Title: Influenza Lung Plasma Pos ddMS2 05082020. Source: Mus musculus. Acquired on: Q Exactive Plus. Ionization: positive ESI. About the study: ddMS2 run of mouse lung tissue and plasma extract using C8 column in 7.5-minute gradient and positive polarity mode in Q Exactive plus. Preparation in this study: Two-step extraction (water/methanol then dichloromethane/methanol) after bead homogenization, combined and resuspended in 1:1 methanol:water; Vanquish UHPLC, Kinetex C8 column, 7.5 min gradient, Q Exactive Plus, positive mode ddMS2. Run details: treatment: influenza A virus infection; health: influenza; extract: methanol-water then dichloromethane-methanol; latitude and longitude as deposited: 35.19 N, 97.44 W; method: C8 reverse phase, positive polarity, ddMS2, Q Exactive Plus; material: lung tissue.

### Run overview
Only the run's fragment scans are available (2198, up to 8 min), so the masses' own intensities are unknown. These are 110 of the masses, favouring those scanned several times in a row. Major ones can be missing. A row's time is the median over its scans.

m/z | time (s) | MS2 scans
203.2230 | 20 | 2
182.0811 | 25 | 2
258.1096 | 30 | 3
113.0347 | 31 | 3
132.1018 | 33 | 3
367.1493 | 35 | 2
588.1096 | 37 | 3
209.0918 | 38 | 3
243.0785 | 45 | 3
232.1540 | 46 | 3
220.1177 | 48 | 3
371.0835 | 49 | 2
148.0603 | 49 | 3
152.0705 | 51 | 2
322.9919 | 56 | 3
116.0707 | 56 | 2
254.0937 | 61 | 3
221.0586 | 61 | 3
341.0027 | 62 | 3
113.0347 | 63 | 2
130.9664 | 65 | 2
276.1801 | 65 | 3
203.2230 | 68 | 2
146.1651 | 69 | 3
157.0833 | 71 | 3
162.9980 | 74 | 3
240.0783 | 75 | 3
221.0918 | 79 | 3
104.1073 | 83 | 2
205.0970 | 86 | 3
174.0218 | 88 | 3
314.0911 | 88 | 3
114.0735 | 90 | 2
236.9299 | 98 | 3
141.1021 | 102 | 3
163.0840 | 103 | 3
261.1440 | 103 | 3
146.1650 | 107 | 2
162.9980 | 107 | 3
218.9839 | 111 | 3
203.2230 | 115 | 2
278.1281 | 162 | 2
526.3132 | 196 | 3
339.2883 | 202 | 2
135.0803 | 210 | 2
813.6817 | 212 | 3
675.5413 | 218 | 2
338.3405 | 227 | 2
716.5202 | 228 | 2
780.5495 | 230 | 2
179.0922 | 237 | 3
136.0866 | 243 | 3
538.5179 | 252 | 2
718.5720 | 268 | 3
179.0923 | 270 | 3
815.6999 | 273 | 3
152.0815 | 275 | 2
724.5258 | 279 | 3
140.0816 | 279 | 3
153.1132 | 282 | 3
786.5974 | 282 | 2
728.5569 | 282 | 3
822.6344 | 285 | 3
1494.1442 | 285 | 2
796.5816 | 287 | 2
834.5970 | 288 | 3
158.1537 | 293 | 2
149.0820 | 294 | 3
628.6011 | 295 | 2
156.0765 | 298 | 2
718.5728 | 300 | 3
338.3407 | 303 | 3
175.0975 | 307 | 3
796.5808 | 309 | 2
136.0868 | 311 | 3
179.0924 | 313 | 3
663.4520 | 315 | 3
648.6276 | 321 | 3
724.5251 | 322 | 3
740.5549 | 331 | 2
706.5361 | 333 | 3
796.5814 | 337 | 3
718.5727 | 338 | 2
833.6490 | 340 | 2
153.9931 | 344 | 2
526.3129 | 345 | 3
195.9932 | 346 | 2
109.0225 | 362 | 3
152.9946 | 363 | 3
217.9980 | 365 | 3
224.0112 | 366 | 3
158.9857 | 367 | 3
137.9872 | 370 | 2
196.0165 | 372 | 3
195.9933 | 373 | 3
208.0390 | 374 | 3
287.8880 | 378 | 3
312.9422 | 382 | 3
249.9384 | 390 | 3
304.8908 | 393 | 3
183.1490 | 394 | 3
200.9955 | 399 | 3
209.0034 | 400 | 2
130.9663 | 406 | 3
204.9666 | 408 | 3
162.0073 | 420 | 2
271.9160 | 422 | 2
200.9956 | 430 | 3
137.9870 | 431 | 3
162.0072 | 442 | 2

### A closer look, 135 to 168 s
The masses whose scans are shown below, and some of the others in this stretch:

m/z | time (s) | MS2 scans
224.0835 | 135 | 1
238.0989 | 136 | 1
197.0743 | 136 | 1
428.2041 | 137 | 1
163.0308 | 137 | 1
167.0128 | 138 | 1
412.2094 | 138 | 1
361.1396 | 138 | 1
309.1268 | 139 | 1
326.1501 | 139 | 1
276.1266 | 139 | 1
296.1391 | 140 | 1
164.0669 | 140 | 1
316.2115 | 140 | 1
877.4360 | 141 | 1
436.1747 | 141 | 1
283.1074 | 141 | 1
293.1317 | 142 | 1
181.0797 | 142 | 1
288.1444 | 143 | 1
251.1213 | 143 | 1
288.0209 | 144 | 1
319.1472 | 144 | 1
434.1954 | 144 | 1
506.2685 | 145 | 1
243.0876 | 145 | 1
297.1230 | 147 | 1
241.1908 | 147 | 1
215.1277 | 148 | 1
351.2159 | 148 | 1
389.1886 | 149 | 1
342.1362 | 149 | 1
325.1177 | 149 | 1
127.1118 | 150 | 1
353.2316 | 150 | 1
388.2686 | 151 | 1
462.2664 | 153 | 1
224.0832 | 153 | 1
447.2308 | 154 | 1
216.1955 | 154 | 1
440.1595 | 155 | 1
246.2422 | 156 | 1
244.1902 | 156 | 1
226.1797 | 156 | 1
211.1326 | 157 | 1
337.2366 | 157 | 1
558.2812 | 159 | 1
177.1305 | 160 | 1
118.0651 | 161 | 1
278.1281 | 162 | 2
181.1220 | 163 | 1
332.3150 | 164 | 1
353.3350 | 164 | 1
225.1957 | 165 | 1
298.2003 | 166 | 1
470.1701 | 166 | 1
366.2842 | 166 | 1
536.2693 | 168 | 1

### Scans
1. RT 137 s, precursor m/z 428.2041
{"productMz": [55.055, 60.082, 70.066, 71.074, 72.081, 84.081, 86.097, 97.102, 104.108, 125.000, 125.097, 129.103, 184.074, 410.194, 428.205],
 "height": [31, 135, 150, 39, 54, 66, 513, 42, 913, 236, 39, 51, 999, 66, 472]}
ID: Likely the lipid LPC 9:1;O2 (C17H34NO9P, [M+H]+).
Fragment ions: 428.205 = C17H35NO9P+ precursor; 410.194 = C17H33NO8P+; 184.074 = C5H15NO4P+; 125.000 = C2H6O4P+; 104.108 = C5H14NO+; 97.102 = C7H13+; 86.097 = C5H12N+; 84.081 = C5H10N+; 72.081 = C4H10N+; 70.066 = C4H8N+; 60.082 = C3H10N+

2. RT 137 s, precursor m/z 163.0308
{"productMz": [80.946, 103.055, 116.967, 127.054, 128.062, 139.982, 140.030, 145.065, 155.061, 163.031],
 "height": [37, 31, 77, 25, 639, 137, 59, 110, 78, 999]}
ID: Ion C10H8Cl+, likely [M+H]+ of C10H7Cl; structure open. A better scan would help confirm this.
Fragment ions: 163.031 = C10H8Cl+ precursor; 128.062 = C10H8+•; 103.055 = C8H7+

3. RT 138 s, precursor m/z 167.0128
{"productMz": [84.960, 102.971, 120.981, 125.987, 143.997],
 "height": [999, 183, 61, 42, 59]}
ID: Reads as inorganic or metal-containing ion.

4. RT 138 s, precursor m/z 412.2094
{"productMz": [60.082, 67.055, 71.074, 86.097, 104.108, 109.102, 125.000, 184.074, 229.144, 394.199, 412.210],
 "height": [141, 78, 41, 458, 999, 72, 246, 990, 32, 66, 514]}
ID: Tentatively the lipid LPC 9:1;O (C17H34NO8P, [M+H]+).
Fragment ions: 412.210 = C17H35NO8P+ precursor; 394.199 = C17H33NO7P+; 184.074 = C5H15NO4P+; 125.000 = C2H6O4P+; 109.102 = C8H13+; 104.108 = C5H14NO+; 86.097 = C5H12N+; 67.055 = C5H7+; 60.082 = C3H10N+

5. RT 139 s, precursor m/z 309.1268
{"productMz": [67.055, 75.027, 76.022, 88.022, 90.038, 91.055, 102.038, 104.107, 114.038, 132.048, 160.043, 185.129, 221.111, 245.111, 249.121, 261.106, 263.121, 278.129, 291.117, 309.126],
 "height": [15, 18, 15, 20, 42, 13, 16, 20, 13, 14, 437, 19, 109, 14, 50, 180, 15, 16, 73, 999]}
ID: Tentative composition C15H21N2O3S+.
Fragment ions: 309.126 = C15H21N2O3S+ precursor; 291.117 = C15H19N2O2S+; 261.106 = C14H17N2OS+; 221.111 = C12H17N2S+; 185.129 = C9H17N2O2+; 160.043 = C6H10NO2S+; 104.107 = C5H14NO+; 90.038 = C3H8NS+; 88.022 = C3H6NS+; 75.027 = C3H7S+

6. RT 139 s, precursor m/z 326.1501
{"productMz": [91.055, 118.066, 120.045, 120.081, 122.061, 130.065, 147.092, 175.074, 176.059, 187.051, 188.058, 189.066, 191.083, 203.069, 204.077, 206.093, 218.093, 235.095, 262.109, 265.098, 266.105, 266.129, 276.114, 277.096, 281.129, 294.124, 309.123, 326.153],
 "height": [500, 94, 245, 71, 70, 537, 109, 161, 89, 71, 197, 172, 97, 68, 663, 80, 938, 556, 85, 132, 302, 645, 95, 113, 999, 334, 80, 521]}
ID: Tentative composition C18H20N3O3+. A better scan would help confirm this.
Fragment ions: 326.153 = C18H20N3O3+ precursor; 309.123 = C18H17N2O3+; 294.124 = C17H16N3O2+; 281.129 = C17H17N2O2+; 276.114 = C17H14N3O+; 266.129 = C16H16N3O+; 265.098 = C16H13N2O2+; 235.095 = C11H13N3O3+•; 218.093 = C11H12N3O2+; 206.093 = C10H12N3O2+; 204.077 = C10H10N3O2+; 189.066 = C10H9N2O2+; 188.058 = C10H8N2O2+•; 187.051 = C10H7N2O2+; 175.074 = C9H9N3O+•; 147.092 = C9H11N2+; 130.065 = C9H8N+; 122.061 = C7H8NO+; 120.081 = C8H10N+; 120.045 = C7H6NO+; 118.066 = C8H8N+; 91.055 = C7H7+

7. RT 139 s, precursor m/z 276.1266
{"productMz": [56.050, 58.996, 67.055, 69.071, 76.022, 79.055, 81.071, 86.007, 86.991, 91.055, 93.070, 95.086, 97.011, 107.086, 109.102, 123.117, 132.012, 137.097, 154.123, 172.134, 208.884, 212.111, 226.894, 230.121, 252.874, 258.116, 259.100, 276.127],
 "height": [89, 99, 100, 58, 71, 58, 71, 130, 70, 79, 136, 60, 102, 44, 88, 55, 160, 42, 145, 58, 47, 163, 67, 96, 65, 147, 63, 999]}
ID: [M+H]+ of C12H21NO4S; best candidate, uncertain: 2-(7-carboxyheptyl)-1,3-thiazolidine-4-carboxylic acid, O=C(O)CCCCCCCC1NC(C(=O)O)CS1. Likely class: Carboxylic acids and derivatives.
Fragment ions: 276.127 = C12H22NO4S+ precursor; 259.100 = C12H19O4S+; 258.116 = C12H20NO3S+; 230.121 = C11H20NO2S+; 212.111 = C11H18NOS+; 172.134 = C9H18NO2+; 154.123 = C9H16NO+; 137.097 = C9H13O+; 132.012 = C4H6NO2S+; 123.117 = C9H15+; 109.102 = C8H13+; 107.086 = C8H11+; 97.011 = C5H5S+; 95.086 = C7H11+; 93.070 = C7H9+; 91.055 = C7H7+; 86.991 = C3H3OS+; 86.007 = C3H4NS+; 81.071 = C6H9+; 79.055 = C6H7+; 76.022 = C2H6NS+; 69.071 = C5H9+; 67.055 = C5H7+; 58.996 = C2H3S+; 56.050 = C3H6N+
Ranked candidates for C12H21NO4S [M+H]+: 2-(7-carboxyheptyl)-1,3-thiazolidine-4-carboxylic acid, O=C(O)CCCCCCCC1NC(C(=O)O)CS1 0.67; not listed 0.33

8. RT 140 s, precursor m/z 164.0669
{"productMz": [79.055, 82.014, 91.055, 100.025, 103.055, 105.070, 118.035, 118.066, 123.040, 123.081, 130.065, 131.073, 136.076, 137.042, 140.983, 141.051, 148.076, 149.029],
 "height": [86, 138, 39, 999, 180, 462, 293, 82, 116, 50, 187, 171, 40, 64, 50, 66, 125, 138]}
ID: By mass alone: 105.070 C8H9+, 103.055 C8H7+, 79.055 C6H7+. No confident formula. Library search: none.

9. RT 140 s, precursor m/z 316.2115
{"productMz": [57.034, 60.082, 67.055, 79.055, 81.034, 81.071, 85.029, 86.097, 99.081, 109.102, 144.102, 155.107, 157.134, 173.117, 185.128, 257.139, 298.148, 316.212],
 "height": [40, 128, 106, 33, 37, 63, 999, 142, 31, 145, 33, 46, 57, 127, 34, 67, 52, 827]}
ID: [M+H]+ of CAR 9:1;O, C16H29NO5 (rule-based lipid annotation). Only the carbons, unsaturation and extra oxygens of the chain are known.
Fragment ions: 316.212 = C16H30NO5+ precursor; 257.139 = C13H21O5+; 173.117 = C9H17O3+; 155.107 = C9H15O2+; 109.102 = C8H13+; 86.097 = C5H12N+; 85.029 = C4H5O2+; 81.071 = C6H9+; 67.055 = C5H7+; 60.082 = C3H10N+

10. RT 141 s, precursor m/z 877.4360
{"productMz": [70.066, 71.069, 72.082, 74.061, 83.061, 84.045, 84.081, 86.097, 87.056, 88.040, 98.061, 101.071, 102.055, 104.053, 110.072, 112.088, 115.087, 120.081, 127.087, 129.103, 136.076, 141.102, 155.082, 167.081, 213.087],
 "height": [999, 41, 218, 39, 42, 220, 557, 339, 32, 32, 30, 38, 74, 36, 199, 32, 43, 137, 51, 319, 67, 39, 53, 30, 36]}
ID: By mass alone: 136.076 C8H10NO+, 120.081 C8H10N+, 102.055 C4H8NO2+, 86.097 C5H12N+, 84.081 C5H10N+, 84.045 C4H6NO+, 72.082 C4H10N+, 70.066 C4H8N+. Often a marker: 86.097 (leucine or isoleucine immonium), 84.081 (lysine or pipecolate immonium), 84.045 (glutamate or glutamine fragment); isomers are possible. No confident formula. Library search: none.

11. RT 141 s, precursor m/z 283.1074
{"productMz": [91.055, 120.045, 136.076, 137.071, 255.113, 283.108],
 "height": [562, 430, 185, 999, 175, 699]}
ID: Tentative composition C16H15N2O3+.
Fragment ions: 283.108 = C16H15N2O3+ precursor; 255.113 = C15H15N2O2+; 137.071 = C7H9N2O+; 136.076 = C8H10NO+; 120.045 = C7H6NO+; 91.055 = C7H7+

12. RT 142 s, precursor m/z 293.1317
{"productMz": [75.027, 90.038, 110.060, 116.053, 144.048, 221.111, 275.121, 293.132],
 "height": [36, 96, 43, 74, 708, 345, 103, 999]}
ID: Tentative composition C15H21N2O2S+.
Fragment ions: 293.132 = C15H21N2O2S+ precursor; 275.121 = C15H19N2OS+; 221.111 = C12H17N2S+; 144.048 = C6H10NOS+; 116.053 = C5H10NS+; 110.060 = C6H8NO+; 90.038 = C3H8NS+; 75.027 = C3H7S+

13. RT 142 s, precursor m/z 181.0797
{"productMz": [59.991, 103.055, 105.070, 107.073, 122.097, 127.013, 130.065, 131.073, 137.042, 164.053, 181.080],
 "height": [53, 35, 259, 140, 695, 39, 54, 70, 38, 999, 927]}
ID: Ion C9H13N2S+, likely [M+H]+ of C9H12N2S; structure open. Likely class: Benzene and substituted derivatives.
Fragment ions: 181.080 = C9H13N2S+ precursor; 164.053 = C9H10NS+; 130.065 = C9H8N+; 122.097 = C8H12N+; 107.073 = C7H9N+•; 105.070 = C8H9+; 59.991 = CH2NS+
Ranked candidates for C9H12N2S [M+H]+: (2,6-dimethylphenyl)thiourea, Cc1cccc(C)c1NC(N)=S 0.45; not listed 0.55

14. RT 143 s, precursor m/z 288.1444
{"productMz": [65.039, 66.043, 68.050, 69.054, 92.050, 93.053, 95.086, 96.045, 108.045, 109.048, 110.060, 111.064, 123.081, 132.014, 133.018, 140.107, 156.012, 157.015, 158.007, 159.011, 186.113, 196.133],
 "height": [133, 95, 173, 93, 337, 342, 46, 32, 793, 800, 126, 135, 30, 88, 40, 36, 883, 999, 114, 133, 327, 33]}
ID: By mass alone: 110.060 C6H8NO+, 108.045 C6H6NO+, 92.050 C6H6N+, 68.050 C4H6N+, 65.039 C5H5+. No confident formula. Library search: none.

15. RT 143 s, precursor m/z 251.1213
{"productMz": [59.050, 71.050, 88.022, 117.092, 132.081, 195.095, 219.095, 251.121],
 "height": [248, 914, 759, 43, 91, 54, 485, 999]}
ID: Tentative formulas, best first: C13H19N2OS+ 0.67. Top candidate: [M+H]+ of C13H18N2OS. Assuming C13H19N2OS+: fragments: 219.095 C12H15N2S+, 195.095 C10H15N2S+, 132.081 C9H10N+, 88.022 C3H6NS+, 71.050 C4H7O+, 59.050 C3H7O+. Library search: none.

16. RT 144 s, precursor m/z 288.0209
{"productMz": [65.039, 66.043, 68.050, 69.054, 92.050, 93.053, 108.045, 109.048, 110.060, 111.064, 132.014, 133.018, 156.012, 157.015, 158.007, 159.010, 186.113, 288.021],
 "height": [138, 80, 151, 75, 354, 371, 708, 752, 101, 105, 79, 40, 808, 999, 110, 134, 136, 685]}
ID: Ion formula C10H11ClN3O3S+; adduct and structure open.
Fragment ions: 288.021 = C10H11ClN3O3S+ precursor; 159.010 = C4H5N3O2S+•; 156.012 = C6H6NO2S+; 110.060 = C6H8NO+; 108.045 = C6H6NO+; 92.050 = C6H6N+; 68.050 = C4H6N+; 65.039 = C5H5+

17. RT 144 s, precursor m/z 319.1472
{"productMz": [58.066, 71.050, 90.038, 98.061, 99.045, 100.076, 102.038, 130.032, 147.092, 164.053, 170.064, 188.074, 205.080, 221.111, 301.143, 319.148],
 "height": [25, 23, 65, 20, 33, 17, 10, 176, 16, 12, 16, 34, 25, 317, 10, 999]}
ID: By mass alone: 147.092 C9H11N2+, 100.076 C5H10NO+, 99.045 C5H7O2+, 98.061 C5H8NO+, 71.050 C4H7O+, 58.066 C3H8N+. Tentative formulas, best first: C17H23N2O2S+ 0.29. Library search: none.

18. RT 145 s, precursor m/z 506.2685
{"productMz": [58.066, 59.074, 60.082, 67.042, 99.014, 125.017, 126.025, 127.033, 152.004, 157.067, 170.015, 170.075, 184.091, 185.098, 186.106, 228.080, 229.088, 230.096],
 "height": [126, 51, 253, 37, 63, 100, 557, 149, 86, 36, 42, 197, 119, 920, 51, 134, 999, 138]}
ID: By mass alone: 60.082 C3H10N+, 58.066 C3H8N+. No confident formula. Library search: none.

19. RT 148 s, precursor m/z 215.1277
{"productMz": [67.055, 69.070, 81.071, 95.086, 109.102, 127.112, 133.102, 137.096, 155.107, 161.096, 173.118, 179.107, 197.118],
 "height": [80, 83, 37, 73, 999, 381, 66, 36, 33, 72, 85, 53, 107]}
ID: Ion formula C11H19O4+; adduct and structure open.
Fragment ions: 197.118 = C11H17O3+; 179.107 = C11H15O2+; 173.118 = C9H17O3+; 161.096 = C11H13O+; 133.102 = C10H13+; 127.112 = C8H15O+; 109.102 = C8H13+; 95.086 = C7H11+; 69.070 = C5H9+; 67.055 = C5H7+

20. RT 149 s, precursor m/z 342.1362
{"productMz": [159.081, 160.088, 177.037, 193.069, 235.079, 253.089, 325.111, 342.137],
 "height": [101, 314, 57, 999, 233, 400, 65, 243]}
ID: Level 4: C16H23NO5S | [M+H]+.
Fragment ions: 342.137 = C16H24NO5S+ precursor; 325.111 = C16H21O5S+; 253.089 = C13H17O3S+; 235.079 = C13H15O2S+; 193.069 = C11H13OS+; 177.037 = C10H9OS+; 160.088 = C11H12O+•; 159.081 = C11H11O+

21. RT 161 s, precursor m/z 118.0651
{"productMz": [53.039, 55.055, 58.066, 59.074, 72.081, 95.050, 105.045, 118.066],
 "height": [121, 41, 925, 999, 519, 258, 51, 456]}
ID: Ion formula C8H8N+; adduct and structure open.

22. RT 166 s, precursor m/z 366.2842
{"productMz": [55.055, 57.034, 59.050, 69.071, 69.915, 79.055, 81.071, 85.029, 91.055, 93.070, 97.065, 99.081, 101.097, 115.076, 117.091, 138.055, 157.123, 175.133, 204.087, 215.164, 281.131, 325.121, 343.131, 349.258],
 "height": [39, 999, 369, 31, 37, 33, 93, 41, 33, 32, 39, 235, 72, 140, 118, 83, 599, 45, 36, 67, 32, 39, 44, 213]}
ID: Ion C18H40NO6+, likely [M+NH4]+ of C18H36O6; structure open.
Fragment ions: 349.258 = C18H37O6+; 175.133 = C9H19O3+; 157.123 = C9H17O2+; 117.091 = C6H13O2+; 115.076 = C6H11O2+; 101.097 = C6H13O+; 99.081 = C6H11O+; 85.029 = C4H5O2+; 81.071 = C6H9+; 59.050 = C3H7O+; 57.034 = C3H5O+
Ranked candidates for C18H36O6 [M+NH4]+: CC1COC(C)COC(C)COC(C)COC(C)COC(C)CO1 0.12; 1,5,9,13,17,21-hexaoxacyclotetracosane, C1COCCCOCCCOCCCOCCCOCCCOC1 0.08; C=CCOCC(C)OCC(C)OCC(C)OCC(C)OCC(C)O 0.08; C=CCOC(C)COC(C)COC(C)COC(C)COC(C)CO 0.04; not listed 0.68

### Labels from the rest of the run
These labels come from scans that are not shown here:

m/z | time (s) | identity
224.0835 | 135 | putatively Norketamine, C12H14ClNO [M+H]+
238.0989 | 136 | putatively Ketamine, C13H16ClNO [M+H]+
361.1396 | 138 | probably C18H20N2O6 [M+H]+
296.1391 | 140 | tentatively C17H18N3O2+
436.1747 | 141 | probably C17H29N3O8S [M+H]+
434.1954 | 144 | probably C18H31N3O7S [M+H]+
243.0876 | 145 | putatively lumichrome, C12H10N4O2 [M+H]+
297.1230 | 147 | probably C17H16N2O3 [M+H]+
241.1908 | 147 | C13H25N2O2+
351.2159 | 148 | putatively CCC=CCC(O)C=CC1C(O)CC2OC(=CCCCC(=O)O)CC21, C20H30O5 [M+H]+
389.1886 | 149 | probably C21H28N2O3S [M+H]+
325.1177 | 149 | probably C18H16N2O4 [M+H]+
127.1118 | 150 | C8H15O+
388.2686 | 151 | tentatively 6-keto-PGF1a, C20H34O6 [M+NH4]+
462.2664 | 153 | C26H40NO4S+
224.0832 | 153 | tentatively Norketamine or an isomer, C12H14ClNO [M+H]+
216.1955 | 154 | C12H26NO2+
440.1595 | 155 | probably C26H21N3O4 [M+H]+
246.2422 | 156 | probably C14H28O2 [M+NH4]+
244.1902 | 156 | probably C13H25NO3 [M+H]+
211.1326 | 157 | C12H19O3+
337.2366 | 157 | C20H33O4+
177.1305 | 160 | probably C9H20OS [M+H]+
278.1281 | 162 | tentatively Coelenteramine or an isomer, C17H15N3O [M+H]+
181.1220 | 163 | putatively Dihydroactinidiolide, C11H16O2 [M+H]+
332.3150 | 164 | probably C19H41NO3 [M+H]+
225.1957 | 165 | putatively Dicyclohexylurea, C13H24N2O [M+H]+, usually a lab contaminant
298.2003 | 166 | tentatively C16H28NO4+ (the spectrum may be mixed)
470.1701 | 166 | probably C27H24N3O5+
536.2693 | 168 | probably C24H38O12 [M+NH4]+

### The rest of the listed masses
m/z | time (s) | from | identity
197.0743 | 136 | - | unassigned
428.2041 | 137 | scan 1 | likely LPC 9:1;O2, C17H34NO9P [M+H]+
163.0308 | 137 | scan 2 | probably C10H7Cl [M+H]+
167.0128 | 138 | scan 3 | probably an inorganic or metal-containing ion
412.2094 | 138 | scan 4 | tentatively LPC 9:1;O, C17H34NO8P [M+H]+
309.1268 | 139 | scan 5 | tentatively C15H21N2O3S+
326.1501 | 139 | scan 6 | tentatively C18H20N3O3+
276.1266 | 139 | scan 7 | tentatively 2-(7-carboxyheptyl)-1,3-thiazolidine-4-carboxylic acid, C12H21NO4S [M+H]+
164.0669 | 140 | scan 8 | unassigned
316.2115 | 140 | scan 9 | CAR 9:1;O, C16H29NO5 [M+H]+
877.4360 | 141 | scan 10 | unassigned
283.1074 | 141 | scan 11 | tentatively C16H15N2O3+
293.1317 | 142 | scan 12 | tentatively C15H21N2O2S+
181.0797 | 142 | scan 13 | probably C9H12N2S [M+H]+
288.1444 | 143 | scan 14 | unassigned
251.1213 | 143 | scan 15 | unassigned
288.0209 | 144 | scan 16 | C10H11ClN3O3S+
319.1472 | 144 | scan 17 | unassigned
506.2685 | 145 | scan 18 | unassigned
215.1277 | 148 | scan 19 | C11H19O4+
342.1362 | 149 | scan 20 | probably C16H23NO5S [M+H]+
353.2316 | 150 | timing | probably [M+H-H2O]+ of the molecule that gives 388.2686 (tentatively 6-keto-PGF1a)
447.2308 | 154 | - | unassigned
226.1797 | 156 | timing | probably [M+H-H2O]+ of the molecule that gives 244.1902 (C13H25NO3)
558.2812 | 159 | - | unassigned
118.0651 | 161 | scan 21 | probably C8H8N+
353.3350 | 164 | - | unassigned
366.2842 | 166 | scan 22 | probably C18H36O6 [M+NH4]+

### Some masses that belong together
- At 151 s, 2 masses probably come from one molecule, tentatively 6-keto-PGF1a (C20H34O6): 388.2686 [M+NH4]+ and 353.2316 [M+H-H2O]+.
- At 156 s, 2 masses probably come from one molecule, C13H25NO3: 244.1902 [M+H]+ and 226.1797 [M+H-H2O]+.